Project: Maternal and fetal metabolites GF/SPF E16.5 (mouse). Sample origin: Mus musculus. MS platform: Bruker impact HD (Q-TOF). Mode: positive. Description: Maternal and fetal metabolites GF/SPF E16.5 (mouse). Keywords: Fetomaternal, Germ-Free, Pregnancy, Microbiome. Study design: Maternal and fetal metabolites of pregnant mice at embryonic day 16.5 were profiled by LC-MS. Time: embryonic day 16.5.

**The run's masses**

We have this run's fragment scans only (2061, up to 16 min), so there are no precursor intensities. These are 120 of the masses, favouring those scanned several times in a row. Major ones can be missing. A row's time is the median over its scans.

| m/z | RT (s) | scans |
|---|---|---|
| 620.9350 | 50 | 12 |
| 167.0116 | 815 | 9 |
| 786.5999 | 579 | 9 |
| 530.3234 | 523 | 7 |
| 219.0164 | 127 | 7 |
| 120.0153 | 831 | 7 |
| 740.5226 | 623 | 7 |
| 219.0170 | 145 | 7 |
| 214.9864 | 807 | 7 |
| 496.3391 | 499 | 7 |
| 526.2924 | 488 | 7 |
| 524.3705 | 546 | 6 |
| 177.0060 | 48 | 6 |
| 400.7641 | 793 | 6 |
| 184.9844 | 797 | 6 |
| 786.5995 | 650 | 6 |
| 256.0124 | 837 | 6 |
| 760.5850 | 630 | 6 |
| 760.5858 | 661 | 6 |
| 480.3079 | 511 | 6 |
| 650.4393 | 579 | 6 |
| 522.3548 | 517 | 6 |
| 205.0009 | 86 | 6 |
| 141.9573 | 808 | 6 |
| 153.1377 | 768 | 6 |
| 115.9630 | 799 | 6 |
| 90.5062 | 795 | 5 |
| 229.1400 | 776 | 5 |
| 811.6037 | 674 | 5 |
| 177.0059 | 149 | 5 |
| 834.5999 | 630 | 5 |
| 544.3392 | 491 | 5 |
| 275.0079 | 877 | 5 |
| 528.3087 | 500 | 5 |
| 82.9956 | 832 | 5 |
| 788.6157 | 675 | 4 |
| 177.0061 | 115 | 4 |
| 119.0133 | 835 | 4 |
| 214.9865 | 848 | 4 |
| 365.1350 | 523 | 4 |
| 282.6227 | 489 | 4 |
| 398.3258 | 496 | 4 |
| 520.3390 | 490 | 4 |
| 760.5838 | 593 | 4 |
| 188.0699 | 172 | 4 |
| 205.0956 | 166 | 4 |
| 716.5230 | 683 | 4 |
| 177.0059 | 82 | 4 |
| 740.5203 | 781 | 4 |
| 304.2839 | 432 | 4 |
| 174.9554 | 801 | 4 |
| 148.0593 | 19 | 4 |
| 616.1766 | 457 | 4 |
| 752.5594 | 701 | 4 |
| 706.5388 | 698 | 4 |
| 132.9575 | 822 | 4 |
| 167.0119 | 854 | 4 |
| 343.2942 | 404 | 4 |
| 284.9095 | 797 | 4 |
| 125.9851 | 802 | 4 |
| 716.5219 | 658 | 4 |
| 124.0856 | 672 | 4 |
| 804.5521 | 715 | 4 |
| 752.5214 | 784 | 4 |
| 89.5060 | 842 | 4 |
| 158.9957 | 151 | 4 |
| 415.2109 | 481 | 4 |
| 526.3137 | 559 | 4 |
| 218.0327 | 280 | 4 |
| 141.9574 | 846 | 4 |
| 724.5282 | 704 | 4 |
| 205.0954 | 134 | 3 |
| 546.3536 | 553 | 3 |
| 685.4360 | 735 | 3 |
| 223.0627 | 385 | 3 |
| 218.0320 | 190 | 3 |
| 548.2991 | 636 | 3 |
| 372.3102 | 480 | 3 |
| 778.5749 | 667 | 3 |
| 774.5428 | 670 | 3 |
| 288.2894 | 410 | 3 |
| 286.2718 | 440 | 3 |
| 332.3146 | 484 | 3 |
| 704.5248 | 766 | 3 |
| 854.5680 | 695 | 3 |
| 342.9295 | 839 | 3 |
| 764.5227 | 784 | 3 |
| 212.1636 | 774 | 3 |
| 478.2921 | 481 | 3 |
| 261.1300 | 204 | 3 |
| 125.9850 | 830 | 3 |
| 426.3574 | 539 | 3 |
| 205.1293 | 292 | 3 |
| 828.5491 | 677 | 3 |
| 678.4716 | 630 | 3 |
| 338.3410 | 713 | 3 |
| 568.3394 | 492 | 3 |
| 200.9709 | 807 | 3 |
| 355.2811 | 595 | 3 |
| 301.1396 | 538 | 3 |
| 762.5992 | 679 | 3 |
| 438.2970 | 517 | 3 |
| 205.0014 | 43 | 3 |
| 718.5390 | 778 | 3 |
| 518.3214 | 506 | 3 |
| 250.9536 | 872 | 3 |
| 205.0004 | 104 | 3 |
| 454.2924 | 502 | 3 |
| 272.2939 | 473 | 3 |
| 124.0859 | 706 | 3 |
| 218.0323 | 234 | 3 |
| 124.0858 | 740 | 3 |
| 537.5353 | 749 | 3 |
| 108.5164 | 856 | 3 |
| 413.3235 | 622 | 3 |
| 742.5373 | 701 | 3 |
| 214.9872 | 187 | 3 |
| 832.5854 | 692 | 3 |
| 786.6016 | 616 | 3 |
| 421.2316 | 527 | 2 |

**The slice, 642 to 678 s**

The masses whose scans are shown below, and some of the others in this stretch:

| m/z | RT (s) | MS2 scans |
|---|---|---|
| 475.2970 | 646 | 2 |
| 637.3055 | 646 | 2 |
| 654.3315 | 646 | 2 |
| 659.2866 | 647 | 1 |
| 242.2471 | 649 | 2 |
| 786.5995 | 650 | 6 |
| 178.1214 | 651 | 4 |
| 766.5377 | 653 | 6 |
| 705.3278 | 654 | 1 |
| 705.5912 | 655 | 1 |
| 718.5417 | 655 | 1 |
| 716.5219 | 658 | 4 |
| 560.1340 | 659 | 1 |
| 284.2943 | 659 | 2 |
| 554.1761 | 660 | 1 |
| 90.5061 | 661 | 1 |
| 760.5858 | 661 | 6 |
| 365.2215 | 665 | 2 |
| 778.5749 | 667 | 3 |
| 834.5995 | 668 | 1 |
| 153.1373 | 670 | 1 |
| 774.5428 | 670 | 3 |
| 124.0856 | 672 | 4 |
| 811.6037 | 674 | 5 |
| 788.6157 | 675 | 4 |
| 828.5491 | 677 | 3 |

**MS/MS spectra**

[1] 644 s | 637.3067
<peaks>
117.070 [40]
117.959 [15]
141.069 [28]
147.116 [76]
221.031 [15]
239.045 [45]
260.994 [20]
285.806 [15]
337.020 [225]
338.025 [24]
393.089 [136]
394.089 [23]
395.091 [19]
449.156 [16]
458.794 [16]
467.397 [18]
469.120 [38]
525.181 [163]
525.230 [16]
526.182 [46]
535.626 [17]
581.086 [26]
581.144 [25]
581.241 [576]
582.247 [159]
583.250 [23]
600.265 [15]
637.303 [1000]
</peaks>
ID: Best ion formula, uncertain: C33H51O8P2+.
Structure candidates for C33H50O8P2 [M+H]+, most likely first: CC(C)(C)c1ccc(OP2(=O)OCC3(CO2)COP(=O)(Oc2ccc(C(C)(C)C)cc2C(C)(C)C)OC3)c(C(C)(C)C)c1 45% | other 55%
Annotated peaks: 117.070 = C9H9+ | 141.069 = C11H9+ | 147.116 = C11H15+ | 239.045 = C11H12O4P+ | 525.181 = C25H35O8P2+ | 581.241 = C29H43O8P2+ (loss of C4H8) | 637.303 = precursor

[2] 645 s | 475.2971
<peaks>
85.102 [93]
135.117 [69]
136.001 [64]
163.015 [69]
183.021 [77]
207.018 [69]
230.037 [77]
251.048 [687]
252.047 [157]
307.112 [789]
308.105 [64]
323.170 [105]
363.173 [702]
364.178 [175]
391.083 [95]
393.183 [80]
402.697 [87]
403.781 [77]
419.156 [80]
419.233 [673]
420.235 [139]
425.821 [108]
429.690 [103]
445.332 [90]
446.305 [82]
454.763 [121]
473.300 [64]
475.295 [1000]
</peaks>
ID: Best ion formula, uncertain: C28H44O4P+.

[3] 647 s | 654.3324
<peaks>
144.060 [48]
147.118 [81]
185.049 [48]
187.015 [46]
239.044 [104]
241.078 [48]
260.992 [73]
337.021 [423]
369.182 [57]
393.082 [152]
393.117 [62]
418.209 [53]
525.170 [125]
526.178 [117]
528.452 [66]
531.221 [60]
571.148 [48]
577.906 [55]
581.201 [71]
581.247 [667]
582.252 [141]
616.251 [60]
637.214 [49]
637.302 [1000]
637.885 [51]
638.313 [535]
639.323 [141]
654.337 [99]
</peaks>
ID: Best ion formula, uncertain: C33H54NO8P2+. The call may need more than this one scan.

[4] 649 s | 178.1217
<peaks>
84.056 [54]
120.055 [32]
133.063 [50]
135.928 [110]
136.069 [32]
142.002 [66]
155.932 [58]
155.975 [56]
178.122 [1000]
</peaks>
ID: The ion is C11H16NO+. This scan alone may not settle the call.

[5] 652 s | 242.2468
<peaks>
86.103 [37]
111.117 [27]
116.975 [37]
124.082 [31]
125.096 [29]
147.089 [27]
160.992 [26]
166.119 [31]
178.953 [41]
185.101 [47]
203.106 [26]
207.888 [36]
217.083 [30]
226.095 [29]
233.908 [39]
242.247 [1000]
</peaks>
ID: Best ion formula, uncertain: C15H32NO+. This scan alone may not settle the call.

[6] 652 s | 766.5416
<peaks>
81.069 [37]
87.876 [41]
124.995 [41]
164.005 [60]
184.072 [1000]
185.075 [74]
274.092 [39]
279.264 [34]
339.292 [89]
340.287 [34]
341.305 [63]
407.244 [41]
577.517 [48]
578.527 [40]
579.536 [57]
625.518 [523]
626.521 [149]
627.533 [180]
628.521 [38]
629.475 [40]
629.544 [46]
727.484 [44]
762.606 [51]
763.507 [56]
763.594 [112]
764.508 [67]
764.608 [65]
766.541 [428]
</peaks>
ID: The ion is C43H77NO8P+. Class: Glycerophospholipids. This scan alone may not settle the call.
Annotated peaks: 184.072 = C5H15NO4P+ | 341.305 = C21H41O3+ | 577.517 = C37H69O4+ | 625.518 = C41H69O4+ | 627.533 = C41H71O4+ | 766.541 = precursor

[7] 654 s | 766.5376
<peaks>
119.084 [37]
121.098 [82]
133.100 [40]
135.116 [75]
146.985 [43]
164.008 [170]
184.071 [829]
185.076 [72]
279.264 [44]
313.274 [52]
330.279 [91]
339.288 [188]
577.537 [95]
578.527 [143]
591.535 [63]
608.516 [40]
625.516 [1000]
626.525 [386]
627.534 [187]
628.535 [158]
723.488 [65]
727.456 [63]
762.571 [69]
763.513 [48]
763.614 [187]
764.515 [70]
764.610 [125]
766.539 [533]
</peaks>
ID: The ion is C43H77NO8P+.

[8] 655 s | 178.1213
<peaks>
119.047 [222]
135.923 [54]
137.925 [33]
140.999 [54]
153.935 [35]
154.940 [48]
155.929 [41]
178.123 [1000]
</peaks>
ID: Best ion formula, uncertain: C11H16NO+. This scan alone may not settle the call.

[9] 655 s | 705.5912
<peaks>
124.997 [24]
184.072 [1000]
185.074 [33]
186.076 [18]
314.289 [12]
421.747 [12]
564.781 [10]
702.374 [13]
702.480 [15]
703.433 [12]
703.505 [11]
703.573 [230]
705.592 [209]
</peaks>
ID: Fragments are those of a sphingomyelin. Mass fits SM 34:0;O2, C39H81N2O6P, as [M+H]+.
Annotated peaks: 184.072 = C5H15NO4P+ | 705.592 = precursor

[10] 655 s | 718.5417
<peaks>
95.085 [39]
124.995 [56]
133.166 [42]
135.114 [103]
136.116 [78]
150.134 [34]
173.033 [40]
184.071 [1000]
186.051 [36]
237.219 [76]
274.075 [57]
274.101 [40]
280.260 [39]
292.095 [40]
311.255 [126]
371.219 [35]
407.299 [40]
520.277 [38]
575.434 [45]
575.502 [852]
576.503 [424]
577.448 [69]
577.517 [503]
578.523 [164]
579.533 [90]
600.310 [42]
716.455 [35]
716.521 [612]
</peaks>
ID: Best ion formula, uncertain: C39H77NO8P+.
Annotated peaks: 237.219 = C16H29O+ | 311.255 = C19H35O3+ | 575.502 = C37H67O4+ | 577.517 = C37H69O4+ | 579.533 = C37H71O4+

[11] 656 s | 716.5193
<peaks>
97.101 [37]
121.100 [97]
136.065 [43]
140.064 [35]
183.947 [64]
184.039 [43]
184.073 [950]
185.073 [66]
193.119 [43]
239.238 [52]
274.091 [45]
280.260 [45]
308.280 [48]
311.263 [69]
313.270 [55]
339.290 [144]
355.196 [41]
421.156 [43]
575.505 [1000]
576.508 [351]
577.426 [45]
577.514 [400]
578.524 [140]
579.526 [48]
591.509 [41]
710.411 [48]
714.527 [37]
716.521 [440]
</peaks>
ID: The ion is C39H75NO8P+.
Annotated peaks: 121.100 = C9H13+ | 184.039 = C11H6NO2+ | 184.073 = C5H15NO4P+ | 239.238 = C16H31O+ | 339.290 = C21H39O3+ | 575.505 = C37H67O4+ | 577.514 = C37H69O4+ | 591.509 = C34H72O5P+ | 716.521 = precursor

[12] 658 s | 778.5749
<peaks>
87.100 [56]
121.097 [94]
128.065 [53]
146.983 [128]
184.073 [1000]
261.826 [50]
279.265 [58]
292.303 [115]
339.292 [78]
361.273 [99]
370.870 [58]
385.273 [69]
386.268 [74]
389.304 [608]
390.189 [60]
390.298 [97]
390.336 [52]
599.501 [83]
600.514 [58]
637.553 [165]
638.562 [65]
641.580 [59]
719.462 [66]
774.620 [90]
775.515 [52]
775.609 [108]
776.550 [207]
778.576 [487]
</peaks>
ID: Best ion formula, uncertain: C45H81NO7P+. Class: Glycerophospholipids.
Annotated peaks: 146.983 = C4H4O4P+ | 184.073 = C5H15NO4P+ | 361.273 = C23H37O3+ | 386.268 = C24H36NO3+ | 389.304 = C25H41O3+ | 390.298 = C24H40NO3+ | 390.336 = C25H44NO2+ | 599.501 = C39H67O4+ | 637.553 = C43H73O3+ | 638.562 = C39H77NO3P+ | 778.576 = precursor

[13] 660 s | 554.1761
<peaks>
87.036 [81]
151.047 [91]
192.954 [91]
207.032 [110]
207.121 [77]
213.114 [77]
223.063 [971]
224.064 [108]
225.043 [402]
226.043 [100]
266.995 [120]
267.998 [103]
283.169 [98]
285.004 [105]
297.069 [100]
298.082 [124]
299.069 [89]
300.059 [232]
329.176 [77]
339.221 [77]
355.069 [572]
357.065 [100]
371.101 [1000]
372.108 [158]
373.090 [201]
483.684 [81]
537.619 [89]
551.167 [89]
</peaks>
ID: Reads as siloxane background ion. This scan alone may not settle the call.

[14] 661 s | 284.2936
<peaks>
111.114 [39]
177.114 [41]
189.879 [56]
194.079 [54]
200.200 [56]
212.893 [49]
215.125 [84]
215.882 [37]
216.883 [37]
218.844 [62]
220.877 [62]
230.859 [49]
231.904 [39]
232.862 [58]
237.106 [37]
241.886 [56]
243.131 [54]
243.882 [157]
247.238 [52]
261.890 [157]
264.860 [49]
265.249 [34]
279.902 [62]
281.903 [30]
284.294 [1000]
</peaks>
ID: Best ion formula, uncertain: C18H38NO+. This scan alone may not settle the call.

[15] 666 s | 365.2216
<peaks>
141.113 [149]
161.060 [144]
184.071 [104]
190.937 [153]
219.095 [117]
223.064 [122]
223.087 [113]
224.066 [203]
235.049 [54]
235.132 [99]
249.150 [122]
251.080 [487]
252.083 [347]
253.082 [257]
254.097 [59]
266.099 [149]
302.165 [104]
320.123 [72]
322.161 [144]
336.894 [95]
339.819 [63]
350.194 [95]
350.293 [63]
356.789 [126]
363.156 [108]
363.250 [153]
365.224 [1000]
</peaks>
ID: Best ion formula, uncertain: C23H29N2O2+.

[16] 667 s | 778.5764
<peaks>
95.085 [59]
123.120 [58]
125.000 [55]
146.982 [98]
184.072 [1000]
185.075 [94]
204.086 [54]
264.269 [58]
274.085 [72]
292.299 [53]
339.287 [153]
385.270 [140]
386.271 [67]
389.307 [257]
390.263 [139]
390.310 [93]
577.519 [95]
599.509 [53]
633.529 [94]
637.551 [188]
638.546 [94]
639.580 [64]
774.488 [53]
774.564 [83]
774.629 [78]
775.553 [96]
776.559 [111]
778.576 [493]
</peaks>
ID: Best ion formula, uncertain: C45H81NO7P+.
Annotated peaks: 95.085 = C7H11+ | 125.000 = C2H6O4P+ | 184.072 = C5H15NO4P+ | 264.269 = C18H34N+ | 292.299 = C20H38N+ | 339.287 = C21H39O3+ | 390.263 = C23H36NO4+ | 577.519 = C37H69O4+ | 778.576 = precursor

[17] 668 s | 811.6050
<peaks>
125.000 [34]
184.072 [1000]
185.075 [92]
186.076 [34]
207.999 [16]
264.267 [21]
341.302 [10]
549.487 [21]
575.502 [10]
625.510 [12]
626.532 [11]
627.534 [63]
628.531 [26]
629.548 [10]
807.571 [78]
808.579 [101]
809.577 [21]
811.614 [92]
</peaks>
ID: Probably PC 38:4, C46H84NO8P, as [M+H]+. The selected precursor is its M+1 isotope peak.

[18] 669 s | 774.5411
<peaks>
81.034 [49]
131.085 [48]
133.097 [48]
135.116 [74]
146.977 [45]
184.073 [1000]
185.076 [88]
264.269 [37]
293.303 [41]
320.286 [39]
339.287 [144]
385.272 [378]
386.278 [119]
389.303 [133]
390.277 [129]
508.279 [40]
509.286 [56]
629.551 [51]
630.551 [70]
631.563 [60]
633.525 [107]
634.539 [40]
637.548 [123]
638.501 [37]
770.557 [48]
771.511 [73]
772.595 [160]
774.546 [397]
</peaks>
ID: Best ion formula, uncertain: C45H77NO7P+.
Annotated peaks: 81.034 = C5H5O+ | 131.085 = C10H11+ | 135.116 = C10H15+ | 184.073 = C5H15NO4P+ | 339.287 = C21H39O3+ | 389.303 = C25H41O3+ | 508.279 = C27H43NO6P+ | 631.563 = C41H75O4+ | 633.525 = C43H69O3+ | 774.546 = precursor

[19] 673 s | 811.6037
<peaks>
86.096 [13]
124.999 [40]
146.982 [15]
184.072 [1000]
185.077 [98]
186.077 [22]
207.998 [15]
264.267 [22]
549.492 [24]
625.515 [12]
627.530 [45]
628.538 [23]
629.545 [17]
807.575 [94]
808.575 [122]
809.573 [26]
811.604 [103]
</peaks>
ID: Probably PC 38:4, C46H84NO8P, as [M+H]+. The selected precursor is its M+1 isotope peak.

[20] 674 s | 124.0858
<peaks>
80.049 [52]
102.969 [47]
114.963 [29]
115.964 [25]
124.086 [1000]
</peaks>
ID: The ion is C6H10N3+. This scan alone may not settle the call.

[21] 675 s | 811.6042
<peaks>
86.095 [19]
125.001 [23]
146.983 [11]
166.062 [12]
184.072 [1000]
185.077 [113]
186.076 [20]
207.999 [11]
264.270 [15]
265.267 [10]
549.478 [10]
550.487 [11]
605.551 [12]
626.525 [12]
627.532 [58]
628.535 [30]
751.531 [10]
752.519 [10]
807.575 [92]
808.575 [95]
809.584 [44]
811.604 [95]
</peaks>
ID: Probably PC 38:4, C46H84NO8P, as [M+H]+. The selected precursor is its M+1 isotope peak.

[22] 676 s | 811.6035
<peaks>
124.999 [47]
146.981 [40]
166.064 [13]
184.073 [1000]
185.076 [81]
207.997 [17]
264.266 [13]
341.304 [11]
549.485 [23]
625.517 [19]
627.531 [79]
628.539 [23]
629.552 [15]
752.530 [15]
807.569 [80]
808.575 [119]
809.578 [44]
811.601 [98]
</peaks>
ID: Probably PC 38:4, C46H84NO8P, as [M+H]+. The selected precursor is its M+1 isotope peak.

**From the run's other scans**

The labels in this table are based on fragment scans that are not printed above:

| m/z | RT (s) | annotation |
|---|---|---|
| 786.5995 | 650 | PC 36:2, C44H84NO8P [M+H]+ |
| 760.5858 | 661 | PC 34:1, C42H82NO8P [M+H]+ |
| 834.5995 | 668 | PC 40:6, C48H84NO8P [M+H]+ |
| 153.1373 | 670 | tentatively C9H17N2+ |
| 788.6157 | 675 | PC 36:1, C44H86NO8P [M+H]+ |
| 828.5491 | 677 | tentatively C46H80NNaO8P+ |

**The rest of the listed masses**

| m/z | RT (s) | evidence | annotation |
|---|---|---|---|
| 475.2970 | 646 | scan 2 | tentatively C28H44O4P+ |
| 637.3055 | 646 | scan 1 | tentatively C33H51O8P2+ |
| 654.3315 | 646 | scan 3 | tentatively C33H54NO8P2+ |
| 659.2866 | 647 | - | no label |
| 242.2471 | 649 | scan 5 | tentatively C15H32NO+ |
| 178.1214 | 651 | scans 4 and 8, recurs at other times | probably C11H16NO+ (perhaps background, or a peak's tail) |
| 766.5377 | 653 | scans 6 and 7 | probably C43H77NO8P+ |
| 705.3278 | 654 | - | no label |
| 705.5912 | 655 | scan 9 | SM 34:0;O2, C39H81N2O6P [M+H]+ |
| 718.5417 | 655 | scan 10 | tentatively C39H77NO8P+ |
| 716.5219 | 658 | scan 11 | C39H75NO8P+ |
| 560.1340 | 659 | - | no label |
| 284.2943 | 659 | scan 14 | tentatively C18H38NO+ |
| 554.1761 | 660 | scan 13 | probably a siloxane background ion |
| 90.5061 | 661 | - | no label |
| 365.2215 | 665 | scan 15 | tentatively C23H29N2O2+ |
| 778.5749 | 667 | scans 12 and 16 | tentatively C45H81NO7P+ |
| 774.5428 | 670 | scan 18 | tentatively C45H77NO7P+ |
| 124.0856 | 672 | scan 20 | probably C6H10N3+ |
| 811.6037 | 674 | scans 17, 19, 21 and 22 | perhaps an isotope peak of C46H85NO8P+ |